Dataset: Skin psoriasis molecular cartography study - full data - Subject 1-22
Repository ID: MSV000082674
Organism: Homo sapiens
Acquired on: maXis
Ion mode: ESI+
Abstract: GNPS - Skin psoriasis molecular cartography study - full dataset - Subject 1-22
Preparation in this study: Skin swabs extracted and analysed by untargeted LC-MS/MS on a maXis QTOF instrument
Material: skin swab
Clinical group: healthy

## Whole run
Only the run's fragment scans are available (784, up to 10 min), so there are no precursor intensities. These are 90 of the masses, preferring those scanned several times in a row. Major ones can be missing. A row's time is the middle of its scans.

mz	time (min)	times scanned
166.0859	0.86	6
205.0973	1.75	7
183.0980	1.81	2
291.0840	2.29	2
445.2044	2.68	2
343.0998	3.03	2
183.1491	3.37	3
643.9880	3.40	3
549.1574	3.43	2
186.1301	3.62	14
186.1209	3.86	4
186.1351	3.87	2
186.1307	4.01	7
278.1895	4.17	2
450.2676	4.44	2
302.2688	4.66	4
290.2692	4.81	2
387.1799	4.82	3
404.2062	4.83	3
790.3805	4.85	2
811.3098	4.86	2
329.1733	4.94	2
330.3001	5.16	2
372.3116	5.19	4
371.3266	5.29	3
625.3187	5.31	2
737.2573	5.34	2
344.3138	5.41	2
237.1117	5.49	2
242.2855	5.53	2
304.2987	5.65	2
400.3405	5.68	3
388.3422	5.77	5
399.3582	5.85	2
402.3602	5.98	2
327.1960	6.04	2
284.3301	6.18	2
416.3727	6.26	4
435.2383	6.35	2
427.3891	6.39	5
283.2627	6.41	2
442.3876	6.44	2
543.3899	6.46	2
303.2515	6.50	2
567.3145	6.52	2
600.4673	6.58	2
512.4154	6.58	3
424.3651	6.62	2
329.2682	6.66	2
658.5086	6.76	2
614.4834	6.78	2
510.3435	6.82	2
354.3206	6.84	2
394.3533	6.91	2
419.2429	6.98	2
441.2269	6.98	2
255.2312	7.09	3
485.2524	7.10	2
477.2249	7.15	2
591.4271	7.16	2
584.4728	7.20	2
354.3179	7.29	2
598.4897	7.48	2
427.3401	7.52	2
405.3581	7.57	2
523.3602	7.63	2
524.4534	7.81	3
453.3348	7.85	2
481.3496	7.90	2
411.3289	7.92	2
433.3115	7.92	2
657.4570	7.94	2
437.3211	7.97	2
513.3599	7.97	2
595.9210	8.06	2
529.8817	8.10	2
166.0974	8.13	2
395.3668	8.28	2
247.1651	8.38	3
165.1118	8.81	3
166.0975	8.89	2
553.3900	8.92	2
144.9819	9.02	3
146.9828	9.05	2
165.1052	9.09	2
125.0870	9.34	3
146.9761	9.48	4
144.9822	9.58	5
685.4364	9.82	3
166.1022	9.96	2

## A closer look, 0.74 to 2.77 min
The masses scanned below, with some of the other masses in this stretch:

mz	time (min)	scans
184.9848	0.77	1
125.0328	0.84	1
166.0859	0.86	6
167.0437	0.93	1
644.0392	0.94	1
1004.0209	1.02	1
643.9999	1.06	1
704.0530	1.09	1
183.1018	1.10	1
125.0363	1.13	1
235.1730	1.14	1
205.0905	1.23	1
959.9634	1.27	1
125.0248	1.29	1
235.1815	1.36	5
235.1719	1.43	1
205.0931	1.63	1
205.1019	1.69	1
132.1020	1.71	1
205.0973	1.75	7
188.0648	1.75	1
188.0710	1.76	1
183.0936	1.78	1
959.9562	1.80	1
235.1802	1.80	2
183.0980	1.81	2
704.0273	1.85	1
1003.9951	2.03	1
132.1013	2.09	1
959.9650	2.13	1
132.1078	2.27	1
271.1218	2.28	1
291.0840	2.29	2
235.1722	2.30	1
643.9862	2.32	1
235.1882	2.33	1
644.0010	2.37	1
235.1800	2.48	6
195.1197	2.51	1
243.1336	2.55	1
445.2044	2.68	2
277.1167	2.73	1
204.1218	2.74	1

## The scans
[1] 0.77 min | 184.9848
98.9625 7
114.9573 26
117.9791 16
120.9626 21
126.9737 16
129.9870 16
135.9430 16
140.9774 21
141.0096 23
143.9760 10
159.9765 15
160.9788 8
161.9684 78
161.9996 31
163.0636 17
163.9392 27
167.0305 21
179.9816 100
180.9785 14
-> Reads as inorganic or metal-containing ion. A better scan would help confirm this.

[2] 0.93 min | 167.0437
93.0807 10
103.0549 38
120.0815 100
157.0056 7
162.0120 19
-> No annotation.

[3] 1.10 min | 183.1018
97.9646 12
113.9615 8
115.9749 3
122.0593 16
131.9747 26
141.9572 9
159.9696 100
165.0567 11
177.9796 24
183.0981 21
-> Reads as inorganic or metal-containing ion.

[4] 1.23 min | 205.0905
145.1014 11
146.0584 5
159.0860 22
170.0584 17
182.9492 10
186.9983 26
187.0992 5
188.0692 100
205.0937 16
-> Neutral losses: CH2O2 to 159.0860. Fragments with one fitting formula: 145.1014 C11H13+.

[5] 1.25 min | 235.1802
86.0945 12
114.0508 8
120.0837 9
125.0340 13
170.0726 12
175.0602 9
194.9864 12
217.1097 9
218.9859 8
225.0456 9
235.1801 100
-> Ion formula probably C14H23N2O+. A better scan would help confirm this.

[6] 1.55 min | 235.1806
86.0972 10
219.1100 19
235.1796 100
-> Ion formula probably C14H23N2O+. A better scan would help confirm this.

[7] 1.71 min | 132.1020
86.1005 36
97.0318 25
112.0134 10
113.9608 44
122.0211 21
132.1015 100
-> The ion is C6H14NO2+.

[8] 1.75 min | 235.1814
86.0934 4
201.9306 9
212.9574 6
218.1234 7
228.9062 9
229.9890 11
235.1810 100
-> Ion formula probably C14H23N2O+. A better scan would help confirm this.

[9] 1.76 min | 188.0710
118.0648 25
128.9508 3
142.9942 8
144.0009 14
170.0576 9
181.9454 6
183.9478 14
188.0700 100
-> The ion is C11H10NO2+.

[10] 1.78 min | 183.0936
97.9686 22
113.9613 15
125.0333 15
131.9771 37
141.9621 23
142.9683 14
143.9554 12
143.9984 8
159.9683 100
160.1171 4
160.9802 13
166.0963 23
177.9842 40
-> Reads as inorganic or metal-containing ion. A better scan would help confirm this.

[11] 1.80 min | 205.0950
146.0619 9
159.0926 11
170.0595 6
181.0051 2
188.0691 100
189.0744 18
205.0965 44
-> Best structure, with high confidence: Tryptophan, NC(Cc1c[nH]c2ccccc12)C(=O)O (C11H12N2O2, [M+H]+). Likely class: Indoles and derivatives.
Assigned peaks: 159.0926 C10H11N2+ tryptophan immonium; 170.0595 C11H8NO+; 188.0691 C11H10NO2+; 205.0965 precursor
Possible structures for C11H12N2O2 [M+H]+ (probability): 0.96 Tryptophan, NC(Cc1c[nH]c2ccccc12)C(=O)O; 0.04 something else

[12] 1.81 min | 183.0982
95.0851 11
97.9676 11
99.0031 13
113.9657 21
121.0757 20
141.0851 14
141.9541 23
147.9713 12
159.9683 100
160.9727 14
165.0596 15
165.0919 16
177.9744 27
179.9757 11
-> Reads as inorganic or metal-containing ion.

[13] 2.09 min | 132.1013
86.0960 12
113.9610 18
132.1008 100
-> Ion formula probably C6H14NO2+. A better scan would help confirm this.

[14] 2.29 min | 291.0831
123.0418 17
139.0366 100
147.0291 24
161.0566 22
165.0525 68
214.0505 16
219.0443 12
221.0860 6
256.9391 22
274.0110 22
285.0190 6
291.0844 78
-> Formula candidates: C13H16NaO6+ 0.08.

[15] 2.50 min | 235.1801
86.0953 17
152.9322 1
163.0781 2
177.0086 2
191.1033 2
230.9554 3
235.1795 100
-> Ion C14H23N2O+, likely [M+H]+ of C14H22N2O; structure open. Likely class: Benzene and substituted derivatives.
Assigned peaks: 86.0953 C5H12N+; 235.1795 precursor

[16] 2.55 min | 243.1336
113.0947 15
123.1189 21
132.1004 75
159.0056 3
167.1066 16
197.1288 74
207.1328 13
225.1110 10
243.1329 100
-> The ion is C11H19N2O4+. A better scan would help confirm this.

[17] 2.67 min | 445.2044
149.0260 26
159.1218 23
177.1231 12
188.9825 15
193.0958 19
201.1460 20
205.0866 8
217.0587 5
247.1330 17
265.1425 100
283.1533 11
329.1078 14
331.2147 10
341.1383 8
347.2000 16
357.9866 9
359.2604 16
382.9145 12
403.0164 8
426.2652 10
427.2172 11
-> The ion is C21H33O10+. A better scan would help confirm this. Some main peaks are unassigned, so the spectrum may be mixed.

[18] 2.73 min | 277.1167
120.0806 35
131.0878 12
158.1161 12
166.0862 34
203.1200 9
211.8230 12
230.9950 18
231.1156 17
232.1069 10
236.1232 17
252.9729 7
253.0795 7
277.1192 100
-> Ion formula probably C14H17N2O4+. A better scan would help confirm this.

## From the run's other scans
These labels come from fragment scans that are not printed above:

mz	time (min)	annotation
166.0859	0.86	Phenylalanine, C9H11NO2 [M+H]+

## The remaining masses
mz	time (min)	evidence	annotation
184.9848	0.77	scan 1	probably an inorganic or metal-containing ion
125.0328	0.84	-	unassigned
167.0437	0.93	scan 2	unassigned
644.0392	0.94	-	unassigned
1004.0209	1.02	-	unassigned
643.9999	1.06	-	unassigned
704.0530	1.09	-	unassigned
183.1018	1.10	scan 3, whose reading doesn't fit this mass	unassigned
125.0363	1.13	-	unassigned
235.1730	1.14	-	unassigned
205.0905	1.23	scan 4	unassigned
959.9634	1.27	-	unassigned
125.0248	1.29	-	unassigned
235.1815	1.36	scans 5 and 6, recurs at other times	tentatively C14H23N2O+ (perhaps background, or a peak's tail)
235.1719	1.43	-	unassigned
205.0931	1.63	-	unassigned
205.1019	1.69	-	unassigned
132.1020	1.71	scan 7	probably C6H14NO2+
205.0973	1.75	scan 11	Tryptophan, C11H12N2O2 [M+H]+
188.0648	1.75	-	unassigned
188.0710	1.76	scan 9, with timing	probably [M+H-NH3]+ of the molecule that gives 205.0973 (Tryptophan)
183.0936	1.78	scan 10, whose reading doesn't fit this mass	unassigned
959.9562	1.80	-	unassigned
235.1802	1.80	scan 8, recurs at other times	tentatively C14H23N2O+ (perhaps background, or a peak's tail)
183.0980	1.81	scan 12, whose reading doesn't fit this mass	unassigned
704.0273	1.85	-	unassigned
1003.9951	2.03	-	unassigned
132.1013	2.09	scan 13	tentatively C6H14NO2+
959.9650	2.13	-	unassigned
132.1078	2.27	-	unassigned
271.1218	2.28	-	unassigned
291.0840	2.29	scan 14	unassigned
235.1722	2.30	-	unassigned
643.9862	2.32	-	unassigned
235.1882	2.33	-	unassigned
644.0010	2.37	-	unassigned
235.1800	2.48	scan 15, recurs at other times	probably C14H22N2O [M+H]+ (perhaps background, or a peak's tail)
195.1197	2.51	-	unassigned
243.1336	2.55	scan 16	probably C11H19N2O4+
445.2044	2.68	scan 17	probably C21H33O10+ (the spectrum may be mixed)
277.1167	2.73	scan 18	tentatively C14H17N2O4+
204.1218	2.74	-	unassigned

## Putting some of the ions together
- At 1.75 min, 2 masses probably come from one molecule, Tryptophan (C11H12N2O2): 205.0973 [M+H]+ and 188.0710 [M+H-NH3]+.